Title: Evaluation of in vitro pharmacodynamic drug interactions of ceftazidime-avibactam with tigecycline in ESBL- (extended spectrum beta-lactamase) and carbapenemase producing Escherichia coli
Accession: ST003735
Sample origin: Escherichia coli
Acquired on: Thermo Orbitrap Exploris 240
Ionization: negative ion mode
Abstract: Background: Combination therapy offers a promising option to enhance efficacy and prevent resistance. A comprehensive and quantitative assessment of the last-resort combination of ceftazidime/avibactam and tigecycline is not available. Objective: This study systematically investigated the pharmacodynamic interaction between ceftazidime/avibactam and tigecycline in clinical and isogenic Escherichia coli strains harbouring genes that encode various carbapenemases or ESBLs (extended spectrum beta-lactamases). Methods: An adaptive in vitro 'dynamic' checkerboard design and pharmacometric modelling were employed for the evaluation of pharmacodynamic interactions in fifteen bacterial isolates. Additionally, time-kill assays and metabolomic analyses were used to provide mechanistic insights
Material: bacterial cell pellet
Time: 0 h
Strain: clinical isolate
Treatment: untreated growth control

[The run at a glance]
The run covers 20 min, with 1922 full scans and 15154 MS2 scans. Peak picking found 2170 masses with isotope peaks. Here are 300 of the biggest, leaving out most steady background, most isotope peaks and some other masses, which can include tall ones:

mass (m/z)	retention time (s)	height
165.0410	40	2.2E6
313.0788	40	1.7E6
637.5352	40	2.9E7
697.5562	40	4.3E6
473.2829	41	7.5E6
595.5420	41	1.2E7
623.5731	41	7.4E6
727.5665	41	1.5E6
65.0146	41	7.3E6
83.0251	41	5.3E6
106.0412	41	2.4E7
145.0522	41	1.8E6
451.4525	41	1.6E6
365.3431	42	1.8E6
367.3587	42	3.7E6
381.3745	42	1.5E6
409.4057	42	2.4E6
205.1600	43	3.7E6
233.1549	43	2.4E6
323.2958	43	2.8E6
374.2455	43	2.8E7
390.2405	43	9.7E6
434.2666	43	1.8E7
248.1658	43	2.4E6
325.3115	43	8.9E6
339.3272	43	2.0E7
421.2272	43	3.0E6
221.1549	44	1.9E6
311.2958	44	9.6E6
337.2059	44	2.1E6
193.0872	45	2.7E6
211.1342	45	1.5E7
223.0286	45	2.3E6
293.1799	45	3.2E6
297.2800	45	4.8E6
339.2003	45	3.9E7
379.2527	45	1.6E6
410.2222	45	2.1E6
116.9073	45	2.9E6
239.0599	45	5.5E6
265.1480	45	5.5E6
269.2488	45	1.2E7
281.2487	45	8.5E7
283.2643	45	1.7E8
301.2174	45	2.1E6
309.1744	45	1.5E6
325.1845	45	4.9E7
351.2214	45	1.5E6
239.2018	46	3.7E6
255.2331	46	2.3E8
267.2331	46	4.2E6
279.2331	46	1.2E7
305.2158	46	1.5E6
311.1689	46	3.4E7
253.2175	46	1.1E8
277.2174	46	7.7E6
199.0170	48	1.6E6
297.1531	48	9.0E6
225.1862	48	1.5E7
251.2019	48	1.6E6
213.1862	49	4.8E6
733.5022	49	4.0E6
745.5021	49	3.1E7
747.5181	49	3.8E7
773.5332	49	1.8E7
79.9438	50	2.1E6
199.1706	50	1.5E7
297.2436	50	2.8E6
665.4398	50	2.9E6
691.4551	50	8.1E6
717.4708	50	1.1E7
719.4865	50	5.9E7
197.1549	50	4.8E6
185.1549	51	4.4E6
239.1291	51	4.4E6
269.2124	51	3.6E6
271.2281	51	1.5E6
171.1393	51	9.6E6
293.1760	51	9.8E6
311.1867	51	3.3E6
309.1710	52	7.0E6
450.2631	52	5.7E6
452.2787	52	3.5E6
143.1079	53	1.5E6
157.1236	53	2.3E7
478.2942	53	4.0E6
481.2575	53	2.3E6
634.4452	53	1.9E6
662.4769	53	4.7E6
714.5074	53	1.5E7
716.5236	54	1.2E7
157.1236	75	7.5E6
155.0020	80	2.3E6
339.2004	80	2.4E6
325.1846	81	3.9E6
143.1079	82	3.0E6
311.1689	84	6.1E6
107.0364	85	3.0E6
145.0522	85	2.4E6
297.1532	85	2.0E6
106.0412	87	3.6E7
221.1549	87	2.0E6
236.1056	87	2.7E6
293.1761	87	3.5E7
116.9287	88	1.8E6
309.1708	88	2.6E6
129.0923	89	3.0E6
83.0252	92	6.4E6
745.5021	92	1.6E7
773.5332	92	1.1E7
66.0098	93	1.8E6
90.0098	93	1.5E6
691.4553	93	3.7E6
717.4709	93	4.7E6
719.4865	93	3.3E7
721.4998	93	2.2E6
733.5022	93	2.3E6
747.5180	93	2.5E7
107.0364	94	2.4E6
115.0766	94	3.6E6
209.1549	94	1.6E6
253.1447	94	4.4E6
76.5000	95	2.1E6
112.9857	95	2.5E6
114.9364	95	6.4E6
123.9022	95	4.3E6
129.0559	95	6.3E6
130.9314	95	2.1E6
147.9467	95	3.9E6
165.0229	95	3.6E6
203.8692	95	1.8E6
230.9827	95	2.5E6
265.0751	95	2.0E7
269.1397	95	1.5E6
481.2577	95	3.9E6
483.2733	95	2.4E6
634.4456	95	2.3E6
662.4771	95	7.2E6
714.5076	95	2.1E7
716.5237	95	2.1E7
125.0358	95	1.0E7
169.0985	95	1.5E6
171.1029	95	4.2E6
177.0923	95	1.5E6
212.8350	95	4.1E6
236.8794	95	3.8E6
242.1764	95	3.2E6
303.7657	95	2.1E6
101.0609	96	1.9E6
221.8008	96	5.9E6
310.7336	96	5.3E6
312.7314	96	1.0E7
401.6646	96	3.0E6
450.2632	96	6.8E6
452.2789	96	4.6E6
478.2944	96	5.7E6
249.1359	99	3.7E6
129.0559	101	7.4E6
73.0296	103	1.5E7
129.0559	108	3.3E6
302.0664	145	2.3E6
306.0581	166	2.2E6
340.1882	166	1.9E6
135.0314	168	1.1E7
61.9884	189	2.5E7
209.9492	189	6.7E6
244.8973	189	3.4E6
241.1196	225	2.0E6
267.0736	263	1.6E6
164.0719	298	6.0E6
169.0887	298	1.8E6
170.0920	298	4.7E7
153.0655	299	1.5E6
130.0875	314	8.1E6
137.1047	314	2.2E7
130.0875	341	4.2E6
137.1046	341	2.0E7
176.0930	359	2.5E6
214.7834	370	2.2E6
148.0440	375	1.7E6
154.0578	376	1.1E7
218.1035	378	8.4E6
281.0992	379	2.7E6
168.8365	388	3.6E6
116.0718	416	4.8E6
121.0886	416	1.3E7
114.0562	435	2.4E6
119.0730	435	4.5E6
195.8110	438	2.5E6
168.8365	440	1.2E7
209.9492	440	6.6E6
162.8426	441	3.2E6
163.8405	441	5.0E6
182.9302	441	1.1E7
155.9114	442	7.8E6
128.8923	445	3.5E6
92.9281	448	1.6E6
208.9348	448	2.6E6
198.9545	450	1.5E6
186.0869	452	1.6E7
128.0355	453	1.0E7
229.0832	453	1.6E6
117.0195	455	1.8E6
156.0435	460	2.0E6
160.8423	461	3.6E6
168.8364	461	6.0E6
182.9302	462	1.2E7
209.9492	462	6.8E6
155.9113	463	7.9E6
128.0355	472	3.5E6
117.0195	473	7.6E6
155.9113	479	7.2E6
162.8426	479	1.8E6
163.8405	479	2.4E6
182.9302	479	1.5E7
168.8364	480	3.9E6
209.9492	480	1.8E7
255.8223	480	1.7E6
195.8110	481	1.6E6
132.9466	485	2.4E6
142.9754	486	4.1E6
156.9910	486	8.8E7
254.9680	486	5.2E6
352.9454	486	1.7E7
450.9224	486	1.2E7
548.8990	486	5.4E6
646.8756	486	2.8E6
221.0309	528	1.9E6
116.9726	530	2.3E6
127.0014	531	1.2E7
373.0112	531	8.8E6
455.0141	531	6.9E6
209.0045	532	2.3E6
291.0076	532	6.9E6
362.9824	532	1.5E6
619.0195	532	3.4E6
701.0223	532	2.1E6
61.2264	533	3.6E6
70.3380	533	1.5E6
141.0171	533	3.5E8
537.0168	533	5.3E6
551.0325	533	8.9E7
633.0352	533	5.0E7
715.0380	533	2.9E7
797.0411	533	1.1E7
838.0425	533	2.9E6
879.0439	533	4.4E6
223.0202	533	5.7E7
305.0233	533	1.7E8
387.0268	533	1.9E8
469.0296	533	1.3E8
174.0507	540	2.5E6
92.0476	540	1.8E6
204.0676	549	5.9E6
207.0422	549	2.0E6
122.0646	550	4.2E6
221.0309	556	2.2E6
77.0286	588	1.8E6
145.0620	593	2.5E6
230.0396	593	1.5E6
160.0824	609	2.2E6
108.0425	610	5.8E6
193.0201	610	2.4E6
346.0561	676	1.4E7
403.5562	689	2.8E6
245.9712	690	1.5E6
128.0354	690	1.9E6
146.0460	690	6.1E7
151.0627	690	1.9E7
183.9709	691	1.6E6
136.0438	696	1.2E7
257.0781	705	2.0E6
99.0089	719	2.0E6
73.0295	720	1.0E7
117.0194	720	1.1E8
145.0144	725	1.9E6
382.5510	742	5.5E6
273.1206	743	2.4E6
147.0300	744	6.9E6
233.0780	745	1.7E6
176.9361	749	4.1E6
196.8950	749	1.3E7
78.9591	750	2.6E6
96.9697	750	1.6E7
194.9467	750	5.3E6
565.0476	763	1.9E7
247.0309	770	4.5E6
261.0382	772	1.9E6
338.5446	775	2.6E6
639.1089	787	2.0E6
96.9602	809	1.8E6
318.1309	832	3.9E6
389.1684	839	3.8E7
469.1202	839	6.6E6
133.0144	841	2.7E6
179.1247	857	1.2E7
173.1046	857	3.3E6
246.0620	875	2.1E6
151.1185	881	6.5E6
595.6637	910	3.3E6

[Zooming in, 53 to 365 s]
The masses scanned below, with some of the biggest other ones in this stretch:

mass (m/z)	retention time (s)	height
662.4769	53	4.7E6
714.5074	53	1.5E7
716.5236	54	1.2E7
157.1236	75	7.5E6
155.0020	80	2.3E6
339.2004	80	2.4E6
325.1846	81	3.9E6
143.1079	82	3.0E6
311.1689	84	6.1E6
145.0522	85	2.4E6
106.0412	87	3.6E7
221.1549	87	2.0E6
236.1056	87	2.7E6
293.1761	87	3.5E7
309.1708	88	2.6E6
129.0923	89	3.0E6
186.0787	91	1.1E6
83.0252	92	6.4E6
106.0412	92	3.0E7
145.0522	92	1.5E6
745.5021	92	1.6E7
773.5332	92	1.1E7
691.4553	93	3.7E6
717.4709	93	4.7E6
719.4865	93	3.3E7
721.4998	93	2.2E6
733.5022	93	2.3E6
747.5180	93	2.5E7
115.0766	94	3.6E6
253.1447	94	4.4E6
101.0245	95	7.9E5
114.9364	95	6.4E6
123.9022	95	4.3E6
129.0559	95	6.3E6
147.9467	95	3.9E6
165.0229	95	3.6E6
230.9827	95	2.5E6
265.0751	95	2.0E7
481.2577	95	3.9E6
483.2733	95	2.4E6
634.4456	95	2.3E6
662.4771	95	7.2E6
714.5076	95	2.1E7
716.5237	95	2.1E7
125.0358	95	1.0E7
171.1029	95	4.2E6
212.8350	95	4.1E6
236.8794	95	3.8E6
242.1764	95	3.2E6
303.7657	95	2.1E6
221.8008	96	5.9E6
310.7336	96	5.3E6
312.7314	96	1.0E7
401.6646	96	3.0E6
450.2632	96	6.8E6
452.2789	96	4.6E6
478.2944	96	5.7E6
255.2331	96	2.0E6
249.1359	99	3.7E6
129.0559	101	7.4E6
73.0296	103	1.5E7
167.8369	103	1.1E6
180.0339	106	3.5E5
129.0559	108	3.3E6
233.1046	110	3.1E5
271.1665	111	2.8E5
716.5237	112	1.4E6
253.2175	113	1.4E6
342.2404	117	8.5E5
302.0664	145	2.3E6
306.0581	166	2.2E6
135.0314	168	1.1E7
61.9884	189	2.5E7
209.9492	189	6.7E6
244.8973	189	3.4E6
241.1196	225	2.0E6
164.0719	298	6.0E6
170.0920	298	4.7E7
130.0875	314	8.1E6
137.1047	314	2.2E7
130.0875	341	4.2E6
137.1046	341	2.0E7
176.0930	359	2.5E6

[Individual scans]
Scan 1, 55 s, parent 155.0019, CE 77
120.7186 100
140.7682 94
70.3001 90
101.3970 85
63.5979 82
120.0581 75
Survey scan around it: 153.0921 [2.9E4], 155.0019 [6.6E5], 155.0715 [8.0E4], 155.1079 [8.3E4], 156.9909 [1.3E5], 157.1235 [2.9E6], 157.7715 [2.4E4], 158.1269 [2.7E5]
Tentative composition C3H7O5S-. A better scan would help confirm this. Much of the strong signal is not assigned to this ion.

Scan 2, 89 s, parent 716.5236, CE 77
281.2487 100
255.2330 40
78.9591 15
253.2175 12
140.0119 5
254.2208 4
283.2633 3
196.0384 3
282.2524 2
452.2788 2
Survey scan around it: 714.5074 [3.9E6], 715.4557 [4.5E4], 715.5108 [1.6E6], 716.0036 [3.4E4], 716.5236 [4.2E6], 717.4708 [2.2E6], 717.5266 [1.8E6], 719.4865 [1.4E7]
PE 16:0_18:1, C39H76NO8P, [M-H]-; phosphatidylethanolamine by its class-specific fragments.
Peak assignments: 78.9591 O3P-; 140.0119 C2H7NO4P-; 253.2175 C16H29O2-; 255.2330 C16H31O2-; 281.2487 C18H33O2-

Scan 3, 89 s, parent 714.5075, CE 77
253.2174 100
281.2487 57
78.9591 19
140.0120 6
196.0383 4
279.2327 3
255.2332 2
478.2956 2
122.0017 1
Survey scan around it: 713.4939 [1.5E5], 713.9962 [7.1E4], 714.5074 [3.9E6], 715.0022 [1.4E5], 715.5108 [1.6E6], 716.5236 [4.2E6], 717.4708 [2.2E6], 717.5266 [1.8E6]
[M-H]- of PE 16:1_18:1, C39H74NO8P (rule-based lipid annotation). Double-bond positions are not determined.
Peak assignments: 78.9591 O3P-; 140.0120 C2H7NO4P-; 253.2174 C16H29O2-; 281.2487 C18H33O2-

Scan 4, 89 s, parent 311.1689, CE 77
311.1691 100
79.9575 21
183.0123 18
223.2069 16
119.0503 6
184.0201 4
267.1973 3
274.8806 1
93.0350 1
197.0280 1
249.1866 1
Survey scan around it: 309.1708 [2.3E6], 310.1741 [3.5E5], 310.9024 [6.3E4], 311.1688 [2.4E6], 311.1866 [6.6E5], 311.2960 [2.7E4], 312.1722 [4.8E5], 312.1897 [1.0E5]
Likely formula C17H28O3S ([M-H]-, ion C17H27O3S-). Likely class: Benzene and substituted derivatives.
Ranked candidates for C17H28O3S [M-H]-: 4-undecan-3-ylbenzenesulfonic acid, CCCCCCCCC(CC)c1ccc(S(=O)(=O)O)cc1, p=0.08; 4-undecan-2-ylbenzenesulfonic acid, CCCCCCCCCC(C)c1ccc(S(=O)(=O)O)cc1, p=0.08; something else, p=0.84
Peak assignments: 93.0350 C6H5O-; 119.0503 C8H7O-; 183.0123 C8H7O3S-; 184.0201 C8H8O3S-•; 197.0280 C9H9O3S-; 223.2069 C15H27O-; 267.1973 C16H27O3-; 311.1691 C17H27O3S- precursor

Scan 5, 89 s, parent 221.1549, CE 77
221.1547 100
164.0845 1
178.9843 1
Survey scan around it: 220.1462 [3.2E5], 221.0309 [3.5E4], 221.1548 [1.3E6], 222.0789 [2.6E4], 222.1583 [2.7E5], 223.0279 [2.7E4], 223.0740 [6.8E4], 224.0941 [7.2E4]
The ion is C14H21O2-. May be an in-source fragment.
Peak assignments: 164.0845 C10H12O2-•; 221.1547 C14H21O2- precursor

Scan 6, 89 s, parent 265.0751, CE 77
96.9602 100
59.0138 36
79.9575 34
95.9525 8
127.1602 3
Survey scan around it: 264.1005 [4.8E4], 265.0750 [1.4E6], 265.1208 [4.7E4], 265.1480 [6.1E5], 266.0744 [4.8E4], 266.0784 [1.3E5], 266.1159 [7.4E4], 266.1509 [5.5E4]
Tentative composition C10H17O6S-.
Peak assignments: 59.0138 C2H3O2-; 96.9602 HO4S-

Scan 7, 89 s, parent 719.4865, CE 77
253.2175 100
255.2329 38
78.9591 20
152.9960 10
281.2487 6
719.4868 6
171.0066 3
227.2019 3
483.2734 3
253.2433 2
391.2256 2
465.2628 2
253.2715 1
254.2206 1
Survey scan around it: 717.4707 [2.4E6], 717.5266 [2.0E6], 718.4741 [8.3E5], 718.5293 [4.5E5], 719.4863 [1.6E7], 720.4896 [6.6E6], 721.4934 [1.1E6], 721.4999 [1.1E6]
Fragments are those of a phosphatidylglycerol (or its isomer BMP). Mass fits PG 16:0_16:1, C38H73O10P, as [M-H]-.
Peak assignments: 78.9591 O3P-; 152.9960 C3H6O5P-; 253.2175 C16H29O2-; 255.2329 C16H31O2-; 281.2487 C18H33O2-; 719.4868 C38H72O10P- precursor

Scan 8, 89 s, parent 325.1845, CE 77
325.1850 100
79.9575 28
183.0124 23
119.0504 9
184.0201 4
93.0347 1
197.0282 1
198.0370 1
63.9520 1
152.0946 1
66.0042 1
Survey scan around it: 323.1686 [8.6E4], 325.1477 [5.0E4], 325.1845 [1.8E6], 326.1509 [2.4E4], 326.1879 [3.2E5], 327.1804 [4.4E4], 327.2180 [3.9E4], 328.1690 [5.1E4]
Likely formula C18H30O3S ([M-H]-, ion C18H29O3S-). Likely class: Benzene and substituted derivatives.
Ranked candidates for C18H30O3S [M-H]-: 4-dodecan-3-ylbenzenesulfonic acid, CCCCCCCCCC(CC)c1ccc(S(=O)(=O)O)cc1, p=0.14; 2-dodecan-3-ylbenzenesulfonic acid, CCCCCCCCCC(CC)c1ccccc1S(=O)(=O)O, p=0.05; 4-dodecan-2-ylbenzenesulfonic acid, CCCCCCCCCCC(C)c1ccc(S(=O)(=O)O)cc1, p=0.05; something else, p=0.76
Peak assignments: 93.0347 C6H5O-; 119.0504 C8H7O-; 183.0124 C8H7O3S-; 184.0201 C8H8O3S-•; 197.0282 C9H9O3S-; 325.1850 C18H29O3S- precursor

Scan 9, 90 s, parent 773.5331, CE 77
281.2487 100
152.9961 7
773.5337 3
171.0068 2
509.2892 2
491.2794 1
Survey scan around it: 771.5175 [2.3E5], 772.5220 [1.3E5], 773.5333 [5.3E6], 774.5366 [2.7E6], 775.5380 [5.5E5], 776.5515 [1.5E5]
PG 18:1_18:1, C42H79O10P, [M-H]-; phosphatidylglycerol (or its isomer BMP) by its class-specific fragments.
Peak assignments: 152.9961 C3H6O5P-; 281.2487 C18H33O2-; 773.5337 C42H78O10P- precursor

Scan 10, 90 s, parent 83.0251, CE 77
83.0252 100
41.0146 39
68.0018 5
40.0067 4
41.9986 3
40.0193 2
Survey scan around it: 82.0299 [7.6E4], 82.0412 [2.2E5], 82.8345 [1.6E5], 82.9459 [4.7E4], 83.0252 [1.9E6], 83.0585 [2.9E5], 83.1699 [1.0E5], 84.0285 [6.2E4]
Likely formula C3H4N2O ([M-H]-, ion C3H3N2O-).
Ranked candidates for C3H4N2O [M-H]-: N-cyanoacetamide, CC(=O)NC#N, p=0.43; something else, p=0.57
Peak assignments: 40.0193 C2H2N-; 41.9986 CNO-; 68.0018 C2N2O-•; 83.0252 C3H3N2O- precursor

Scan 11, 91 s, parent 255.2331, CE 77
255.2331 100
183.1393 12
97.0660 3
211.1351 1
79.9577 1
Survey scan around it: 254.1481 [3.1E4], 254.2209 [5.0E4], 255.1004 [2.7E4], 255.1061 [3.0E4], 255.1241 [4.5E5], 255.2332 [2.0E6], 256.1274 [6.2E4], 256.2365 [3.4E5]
The ion is C16H31O2-. Likely class: Fatty Acyls. May be an in-source fragment.
Peak assignments: 97.0660 C6H9O-; 183.1393 C11H19O2-; 255.2331 C16H31O2- precursor

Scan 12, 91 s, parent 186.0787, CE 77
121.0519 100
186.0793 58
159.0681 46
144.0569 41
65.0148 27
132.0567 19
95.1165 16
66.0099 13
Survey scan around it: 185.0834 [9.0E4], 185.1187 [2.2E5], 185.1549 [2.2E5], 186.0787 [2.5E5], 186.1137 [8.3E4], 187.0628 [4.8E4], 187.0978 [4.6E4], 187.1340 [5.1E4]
The ion is C9H8N5-.
Peak assignments: 65.0148 C3HN2-; 121.0519 C5H5N4-; 132.0567 C7H6N3-; 144.0569 C8H6N3-; 159.0681 C8H7N4-; 186.0793 C9H8N5- precursor

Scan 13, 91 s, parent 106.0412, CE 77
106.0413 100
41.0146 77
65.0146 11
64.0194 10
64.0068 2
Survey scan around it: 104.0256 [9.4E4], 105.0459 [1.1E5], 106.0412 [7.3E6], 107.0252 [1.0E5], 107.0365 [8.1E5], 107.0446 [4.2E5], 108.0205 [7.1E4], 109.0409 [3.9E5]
Likely formula C5H5N3 ([M-H]-, ion C5H4N3-).
Ranked candidates for C5H5N3 [M-H]-: 5-ethynyl-1H-imidazol-2-amine, C#Cc1cnc(N)[nH]1, p=0.11; CC(CC#N)=NC#N (in silico), p=0.04; something else, p=0.85
Peak assignments: 64.0194 C4H2N-; 65.0146 C3HN2-; 106.0413 C5H4N3- precursor

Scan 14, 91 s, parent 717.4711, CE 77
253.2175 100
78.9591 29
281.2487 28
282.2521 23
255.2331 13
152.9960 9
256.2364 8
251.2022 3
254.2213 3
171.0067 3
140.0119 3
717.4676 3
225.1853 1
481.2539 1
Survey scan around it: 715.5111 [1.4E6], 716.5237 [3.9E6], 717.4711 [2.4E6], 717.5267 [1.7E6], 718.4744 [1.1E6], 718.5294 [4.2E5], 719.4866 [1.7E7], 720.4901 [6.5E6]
phosphatidylglycerol (or its isomer BMP); PG 16:1_16:1; C38H71O10P; [M-H]-.
Peak assignments: 78.9591 O3P-; 152.9960 C3H6O5P-; 253.2175 C16H29O2-; 255.2331 C16H31O2-; 281.2487 C18H33O2-; 717.4676 C38H70O10P- precursor

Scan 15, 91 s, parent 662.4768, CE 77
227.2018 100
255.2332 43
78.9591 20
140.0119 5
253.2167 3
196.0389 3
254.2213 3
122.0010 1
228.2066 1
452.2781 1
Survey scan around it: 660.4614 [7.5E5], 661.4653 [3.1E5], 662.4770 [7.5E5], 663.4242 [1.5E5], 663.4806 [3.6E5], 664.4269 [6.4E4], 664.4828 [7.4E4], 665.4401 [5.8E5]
Lipid: PE 14:0_16:0 (C35H70NO8P, [M-H]-).
Peak assignments: 78.9591 O3P-; 140.0119 C2H7NO4P-; 227.2018 C14H27O2-; 255.2332 C16H31O2-

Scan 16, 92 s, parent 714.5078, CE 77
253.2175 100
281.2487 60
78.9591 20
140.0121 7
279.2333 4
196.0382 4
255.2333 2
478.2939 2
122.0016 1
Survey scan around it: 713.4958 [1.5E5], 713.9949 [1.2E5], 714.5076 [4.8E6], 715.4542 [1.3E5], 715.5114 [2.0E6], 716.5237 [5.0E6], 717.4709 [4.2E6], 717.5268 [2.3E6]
The fragments point to phosphatidylethanolamine: PE 16:1_18:1, C39H74NO8P, [M-H]-.
Peak assignments: 78.9591 O3P-; 140.0121 C2H7NO4P-; 253.2175 C16H29O2-; 281.2487 C18H33O2-

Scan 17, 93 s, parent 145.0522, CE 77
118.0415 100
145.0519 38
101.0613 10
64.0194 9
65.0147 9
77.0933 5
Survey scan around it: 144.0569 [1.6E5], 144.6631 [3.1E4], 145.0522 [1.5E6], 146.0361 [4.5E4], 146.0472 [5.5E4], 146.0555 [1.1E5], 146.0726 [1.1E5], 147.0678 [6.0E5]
Likely formula C7H6N4 ([M-H]-, ion C7H5N4-).
Peak assignments: 64.0194 C4H2N-; 65.0147 C3HN2-; 118.0415 C6H4N3-; 145.0519 C7H5N4- precursor

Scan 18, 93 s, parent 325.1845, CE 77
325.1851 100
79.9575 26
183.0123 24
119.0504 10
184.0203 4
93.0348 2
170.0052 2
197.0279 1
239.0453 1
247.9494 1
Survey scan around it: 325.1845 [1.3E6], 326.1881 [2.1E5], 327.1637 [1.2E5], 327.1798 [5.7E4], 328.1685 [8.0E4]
Likely formula C18H30O3S ([M-H]-, ion C18H29O3S-). Likely class: Benzene and substituted derivatives.
Ranked candidates for C18H30O3S [M-H]-: 4-dodecan-3-ylbenzenesulfonic acid, CCCCCCCCCC(CC)c1ccc(S(=O)(=O)O)cc1, p=0.14; 2-dodecan-3-ylbenzenesulfonic acid, CCCCCCCCCC(CC)c1ccccc1S(=O)(=O)O, p=0.05; 4-dodecan-2-ylbenzenesulfonic acid, CCCCCCCCCCC(C)c1ccc(S(=O)(=O)O)cc1, p=0.05; something else, p=0.76
Peak assignments: 93.0348 C6H5O-; 119.0504 C8H7O-; 183.0123 C8H7O3S-; 184.0203 C8H8O3S-•; 197.0279 C9H9O3S-; 325.1851 C18H29O3S- precursor

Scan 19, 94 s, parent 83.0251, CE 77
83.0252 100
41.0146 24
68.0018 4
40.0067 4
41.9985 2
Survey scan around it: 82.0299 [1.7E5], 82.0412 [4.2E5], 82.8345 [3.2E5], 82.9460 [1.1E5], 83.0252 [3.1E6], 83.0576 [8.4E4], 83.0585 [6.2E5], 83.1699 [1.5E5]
Likely formula C3H4N2O ([M-H]-, ion C3H3N2O-).
Ranked candidates for C3H4N2O [M-H]-: N-cyanoacetamide, CC(=O)NC#N, p=0.43; something else, p=0.57
Peak assignments: 41.9985 CNO-; 68.0018 C2N2O-•; 83.0252 C3H3N2O- precursor

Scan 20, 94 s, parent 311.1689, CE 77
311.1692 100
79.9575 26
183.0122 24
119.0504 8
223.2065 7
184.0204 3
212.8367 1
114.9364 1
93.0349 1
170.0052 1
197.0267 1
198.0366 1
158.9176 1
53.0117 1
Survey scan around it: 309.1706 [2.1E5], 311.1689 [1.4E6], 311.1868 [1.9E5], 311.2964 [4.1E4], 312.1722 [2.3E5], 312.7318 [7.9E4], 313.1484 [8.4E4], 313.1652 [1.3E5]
Likely formula C17H28O3S ([M-H]-, ion C17H27O3S-). Likely class: Benzene and substituted derivatives.
Ranked candidates for C17H28O3S [M-H]-: 4-undecan-3-ylbenzenesulfonic acid, CCCCCCCCC(CC)c1ccc(S(=O)(=O)O)cc1, p=0.08; 4-undecan-2-ylbenzenesulfonic acid, CCCCCCCCCC(C)c1ccc(S(=O)(=O)O)cc1, p=0.08; something else, p=0.84
Peak assignments: 93.0349 C6H5O-; 119.0504 C8H7O-; 183.0122 C8H7O3S-; 184.0204 C8H8O3S-•; 223.2065 C15H27O-; 311.1692 C17H27O3S- precursor

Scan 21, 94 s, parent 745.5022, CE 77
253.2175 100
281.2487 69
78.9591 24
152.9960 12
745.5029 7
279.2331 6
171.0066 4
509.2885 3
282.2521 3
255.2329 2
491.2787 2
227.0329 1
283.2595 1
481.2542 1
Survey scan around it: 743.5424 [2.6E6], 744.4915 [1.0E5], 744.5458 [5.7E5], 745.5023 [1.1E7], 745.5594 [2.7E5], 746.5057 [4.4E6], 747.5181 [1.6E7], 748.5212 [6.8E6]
[M-H]- of PG 16:1_18:1, C40H75O10P (rule-based lipid annotation).
Peak assignments: 78.9591 O3P-; 152.9960 C3H6O5P-; 171.0066 C3H8O6P-; 253.2175 C16H29O2-; 279.2331 C18H31O2-; 281.2487 C18H33O2-; 745.5029 C40H74O10P- precursor

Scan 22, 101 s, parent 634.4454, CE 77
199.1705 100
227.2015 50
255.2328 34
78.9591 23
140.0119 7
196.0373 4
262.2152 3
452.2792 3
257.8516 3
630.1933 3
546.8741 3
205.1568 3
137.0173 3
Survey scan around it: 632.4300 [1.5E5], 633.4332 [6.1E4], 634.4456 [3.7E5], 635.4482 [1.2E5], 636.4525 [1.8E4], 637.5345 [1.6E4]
Level 3: PE 28:0 | C33H66NO8P | [M-H]-.
Peak assignments: 78.9591 O3P-; 140.0119 C2H7NO4P-; 199.1705 C12H23O2-; 227.2015 C14H27O2-; 255.2328 C16H31O2-

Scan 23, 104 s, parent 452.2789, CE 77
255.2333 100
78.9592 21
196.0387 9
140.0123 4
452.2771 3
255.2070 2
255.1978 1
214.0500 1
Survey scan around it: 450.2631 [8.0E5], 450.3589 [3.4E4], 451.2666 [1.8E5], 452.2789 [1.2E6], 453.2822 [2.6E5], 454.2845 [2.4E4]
[M-H]- of LPE 16:0, C21H44NO7P (rule-based lipid annotation).
Peak assignments: 78.9592 O3P-; 140.0123 C2H7NO4P-; 196.0387 C5H11NO5P-; 255.2333 C16H31O2-; 452.2771 C21H43NO7P- precursor

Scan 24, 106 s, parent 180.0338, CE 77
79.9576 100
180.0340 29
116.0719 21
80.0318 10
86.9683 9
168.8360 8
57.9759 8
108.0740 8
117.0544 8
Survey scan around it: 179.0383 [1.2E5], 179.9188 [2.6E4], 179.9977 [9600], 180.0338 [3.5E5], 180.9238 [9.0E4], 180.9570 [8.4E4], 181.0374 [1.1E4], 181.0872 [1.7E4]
Likely formula C5H11NO4S ([M-H]-, ion C5H10NO4S-).
Ranked candidates for C5H11NO4S [M-H]-: diethylamino(oxo)methanesulfonic acid, CCN(CC)C(=O)S(=O)(=O)O, p=0.16; CC(C)C(N)C(=O)S(=O)(=O)O (in silico), p=0.08; Acamprosate, CC(=O)NCCCS(=O)(=O)O, p=0.07; something else, p=0.69
Peak assignments: 57.9759 CNS-; 116.0719 C5H10NO2-; 180.0340 C5H10NO4S- precursor

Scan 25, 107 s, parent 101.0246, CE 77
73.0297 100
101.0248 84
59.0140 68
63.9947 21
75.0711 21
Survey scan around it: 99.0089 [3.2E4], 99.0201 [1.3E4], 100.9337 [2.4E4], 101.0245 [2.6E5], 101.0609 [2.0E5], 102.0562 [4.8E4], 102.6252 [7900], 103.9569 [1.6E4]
Likely formula C4H6O3 ([M-H]-, ion C4H5O3-).
Peak assignments: 59.0140 C2H3O2-; 63.9947 C4O-•; 73.0297 C3H5O2-; 101.0248 C4H5O3- precursor

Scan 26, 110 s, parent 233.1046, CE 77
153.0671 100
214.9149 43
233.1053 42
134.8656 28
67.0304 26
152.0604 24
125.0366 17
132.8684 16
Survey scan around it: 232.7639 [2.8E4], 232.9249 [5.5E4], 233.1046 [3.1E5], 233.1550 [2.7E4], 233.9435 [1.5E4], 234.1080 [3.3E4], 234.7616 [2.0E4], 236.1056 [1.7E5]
The ion is C11H13N4O2-. Likely class: Carboxylic acids and derivatives.
Peak assignments: 67.0304 C3H3N2-; 125.0366 C5H5N2O2-; 153.0671 C7H9N2O2-; 233.1053 C11H13N4O2- precursor

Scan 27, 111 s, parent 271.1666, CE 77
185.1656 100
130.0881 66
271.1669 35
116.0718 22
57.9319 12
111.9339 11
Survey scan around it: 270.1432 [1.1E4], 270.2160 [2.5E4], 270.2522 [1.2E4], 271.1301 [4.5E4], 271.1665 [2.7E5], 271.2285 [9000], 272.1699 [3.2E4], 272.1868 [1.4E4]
Likely formula C13H24N2O4 ([M-H]-, ion C13H23N2O4-). Likely class: Carboxylic acids and derivatives.
Ranked candidates for C13H24N2O4 [M-H]-: CC(=O)NC(C(=O)NC(CC(C)C)C(=O)O)C(C)C, p=0.15; something else, p=0.85
Peak assignments: 116.0718 C5H10NO2-; 130.0881 C6H12NO2-; 185.1656 C10H21N2O-; 271.1669 C13H23N2O4- precursor

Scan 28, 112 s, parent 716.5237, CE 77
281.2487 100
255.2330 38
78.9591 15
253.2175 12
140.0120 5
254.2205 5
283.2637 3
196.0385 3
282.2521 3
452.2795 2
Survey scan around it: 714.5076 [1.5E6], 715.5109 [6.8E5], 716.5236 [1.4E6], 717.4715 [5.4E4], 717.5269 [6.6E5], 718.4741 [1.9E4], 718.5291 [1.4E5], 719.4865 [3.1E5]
Fragments are those of a phosphatidylethanolamine. Mass fits PE 16:0_18:1, C39H76NO8P, as [M-H]-.
Peak assignments: 78.9591 O3P-; 140.0120 C2H7NO4P-; 253.2175 C16H29O2-; 255.2330 C16H31O2-; 281.2487 C18H33O2-

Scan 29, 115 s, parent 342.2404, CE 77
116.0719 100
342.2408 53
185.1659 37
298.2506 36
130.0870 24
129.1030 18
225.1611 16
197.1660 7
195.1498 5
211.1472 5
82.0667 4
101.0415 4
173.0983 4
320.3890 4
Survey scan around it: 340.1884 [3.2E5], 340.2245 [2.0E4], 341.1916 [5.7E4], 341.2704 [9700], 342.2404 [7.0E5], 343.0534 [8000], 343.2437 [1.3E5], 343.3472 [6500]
Likely formula C17H33N3O4 ([M-H]-, ion C17H32N3O4-).
Peak assignments: 82.0667 C5H8N-; 116.0719 C5H10NO2-; 129.1030 C6H13N2O-; 130.0870 C6H12NO2-; 185.1659 C10H21N2O-; 195.1498 C11H19N2O-; 197.1660 C11H21N2O-; 225.1611 C12H21N2O2-; 298.2506 C16H32N3O2-; 342.2408 C17H32N3O4- precursor

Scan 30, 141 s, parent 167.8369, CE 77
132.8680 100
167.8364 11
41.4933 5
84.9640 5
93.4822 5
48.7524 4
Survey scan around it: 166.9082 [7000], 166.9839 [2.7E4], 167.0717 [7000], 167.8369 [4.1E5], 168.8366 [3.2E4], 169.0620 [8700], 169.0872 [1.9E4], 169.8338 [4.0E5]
Reads as inorganic or metal-containing ion. A better scan would help confirm this.

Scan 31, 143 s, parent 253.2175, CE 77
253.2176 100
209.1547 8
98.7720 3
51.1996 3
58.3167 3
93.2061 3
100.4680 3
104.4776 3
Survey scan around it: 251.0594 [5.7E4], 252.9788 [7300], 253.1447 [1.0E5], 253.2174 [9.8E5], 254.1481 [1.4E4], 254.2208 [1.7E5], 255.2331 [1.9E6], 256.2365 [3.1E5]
The ion is C16H29O2-. A better scan would help confirm this.

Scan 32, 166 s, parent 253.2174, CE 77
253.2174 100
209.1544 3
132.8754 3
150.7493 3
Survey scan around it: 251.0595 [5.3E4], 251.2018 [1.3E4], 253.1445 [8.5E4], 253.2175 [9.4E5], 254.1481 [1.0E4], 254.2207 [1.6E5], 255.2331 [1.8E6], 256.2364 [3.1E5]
The ion is C16H29O2-. A better scan would help confirm this.

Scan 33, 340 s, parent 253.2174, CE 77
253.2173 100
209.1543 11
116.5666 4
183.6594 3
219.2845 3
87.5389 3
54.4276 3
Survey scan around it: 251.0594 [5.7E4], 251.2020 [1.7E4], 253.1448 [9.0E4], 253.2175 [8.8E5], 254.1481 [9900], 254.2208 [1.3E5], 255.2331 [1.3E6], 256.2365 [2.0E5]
The ion is C16H29O2-. A better scan would help confirm this.

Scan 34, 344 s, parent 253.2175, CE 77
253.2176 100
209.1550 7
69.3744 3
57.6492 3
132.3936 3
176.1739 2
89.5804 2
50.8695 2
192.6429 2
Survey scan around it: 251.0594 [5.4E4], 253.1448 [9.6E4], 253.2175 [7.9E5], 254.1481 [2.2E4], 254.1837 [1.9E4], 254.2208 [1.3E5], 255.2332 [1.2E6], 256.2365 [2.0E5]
The ion is C16H29O2-. A better scan would help confirm this.

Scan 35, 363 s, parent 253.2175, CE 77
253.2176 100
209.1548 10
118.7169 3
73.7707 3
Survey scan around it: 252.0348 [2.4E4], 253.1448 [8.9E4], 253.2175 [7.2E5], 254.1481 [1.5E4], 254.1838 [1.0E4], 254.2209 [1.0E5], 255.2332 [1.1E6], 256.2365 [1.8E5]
Likely formula C16H30O2 ([M-H]-, ion C16H29O2-). A better scan would help confirm this.
Peak assignments: 209.1548 C13H21O2-; 253.2176 C16H29O2- precursor

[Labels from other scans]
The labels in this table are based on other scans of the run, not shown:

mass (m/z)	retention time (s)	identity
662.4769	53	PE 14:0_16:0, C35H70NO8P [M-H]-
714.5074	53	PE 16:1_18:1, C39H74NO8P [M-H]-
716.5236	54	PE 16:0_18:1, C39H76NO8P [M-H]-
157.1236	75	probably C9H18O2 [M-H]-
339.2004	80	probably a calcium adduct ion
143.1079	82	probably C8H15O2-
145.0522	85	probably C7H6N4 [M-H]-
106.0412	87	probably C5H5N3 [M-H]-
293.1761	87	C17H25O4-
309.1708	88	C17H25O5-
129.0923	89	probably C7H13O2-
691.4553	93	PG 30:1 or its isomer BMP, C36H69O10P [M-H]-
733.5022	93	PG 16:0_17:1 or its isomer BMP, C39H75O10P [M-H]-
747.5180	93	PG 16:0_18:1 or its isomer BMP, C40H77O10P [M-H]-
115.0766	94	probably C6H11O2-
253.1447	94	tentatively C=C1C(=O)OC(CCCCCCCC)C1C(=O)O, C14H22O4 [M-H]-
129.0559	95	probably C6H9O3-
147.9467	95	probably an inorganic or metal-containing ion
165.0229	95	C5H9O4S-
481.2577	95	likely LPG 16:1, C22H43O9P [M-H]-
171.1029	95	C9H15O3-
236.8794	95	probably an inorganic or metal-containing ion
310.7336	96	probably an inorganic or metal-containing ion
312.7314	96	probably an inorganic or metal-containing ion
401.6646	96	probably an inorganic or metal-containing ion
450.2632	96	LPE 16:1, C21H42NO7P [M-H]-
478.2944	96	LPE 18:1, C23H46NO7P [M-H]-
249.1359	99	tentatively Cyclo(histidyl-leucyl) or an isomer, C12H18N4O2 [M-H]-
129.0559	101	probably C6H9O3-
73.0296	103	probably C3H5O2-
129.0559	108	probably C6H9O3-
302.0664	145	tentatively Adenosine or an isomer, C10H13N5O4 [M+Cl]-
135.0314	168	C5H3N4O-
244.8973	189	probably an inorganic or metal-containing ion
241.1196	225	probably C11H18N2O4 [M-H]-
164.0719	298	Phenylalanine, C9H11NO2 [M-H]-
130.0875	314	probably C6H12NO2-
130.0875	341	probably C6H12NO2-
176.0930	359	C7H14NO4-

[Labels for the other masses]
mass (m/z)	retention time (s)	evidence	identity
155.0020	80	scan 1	tentatively C3H7O5S- (the spectrum may be mixed)
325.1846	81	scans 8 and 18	probably C18H30O3S [M-H]-
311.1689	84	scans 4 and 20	probably C17H28O3S [M-H]-
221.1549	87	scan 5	C14H21O2-
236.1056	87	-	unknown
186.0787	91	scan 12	C9H8N5-
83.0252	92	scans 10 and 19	probably C3H4N2O [M-H]-
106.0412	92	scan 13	probably C5H5N3 [M-H]-
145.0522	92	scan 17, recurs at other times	probably C7H6N4 [M-H]- (perhaps background, or a peak's tail)
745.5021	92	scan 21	PG 16:1_18:1 or its isomer BMP, C40H75O10P [M-H]-
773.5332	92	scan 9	PG 18:1_18:1 or its isomer BMP, C42H79O10P [M-H]-
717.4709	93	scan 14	PG 16:1_16:1 or its isomer BMP, C38H71O10P [M-H]-
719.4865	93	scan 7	PG 16:0_16:1 or its isomer BMP, C38H73O10P [M-H]-
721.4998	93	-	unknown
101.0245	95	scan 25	probably C4H6O3 [M-H]-
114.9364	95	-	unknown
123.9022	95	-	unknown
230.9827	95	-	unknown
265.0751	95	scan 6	tentatively C10H17O6S-
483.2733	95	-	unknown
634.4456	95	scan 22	PE 28:0, C33H66NO8P [M-H]-
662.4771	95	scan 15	PE 14:0_16:0, C35H70NO8P [M-H]-
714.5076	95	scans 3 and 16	PE 16:1_18:1, C39H74NO8P [M-H]-
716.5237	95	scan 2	PE 16:0_18:1, C39H76NO8P [M-H]-
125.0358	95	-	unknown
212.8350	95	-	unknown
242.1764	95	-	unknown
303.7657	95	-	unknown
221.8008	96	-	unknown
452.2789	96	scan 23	LPE 16:0, C21H44NO7P [M-H]-
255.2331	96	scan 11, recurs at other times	C16H31O2- (perhaps background, or a peak's tail)
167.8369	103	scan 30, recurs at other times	probably an inorganic or metal-containing ion (perhaps background, or a peak's tail)
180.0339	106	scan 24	probably C5H11NO4S [M-H]-
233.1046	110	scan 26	C11H13N4O2-
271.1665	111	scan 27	probably C13H24N2O4 [M-H]-
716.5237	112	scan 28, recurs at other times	PE 16:0_18:1, C39H76NO8P [M-H]- (perhaps background, or a peak's tail)
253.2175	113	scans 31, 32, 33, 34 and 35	probably C16H30O2 [M-H]-
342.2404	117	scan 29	probably C17H33N3O4 [M-H]-
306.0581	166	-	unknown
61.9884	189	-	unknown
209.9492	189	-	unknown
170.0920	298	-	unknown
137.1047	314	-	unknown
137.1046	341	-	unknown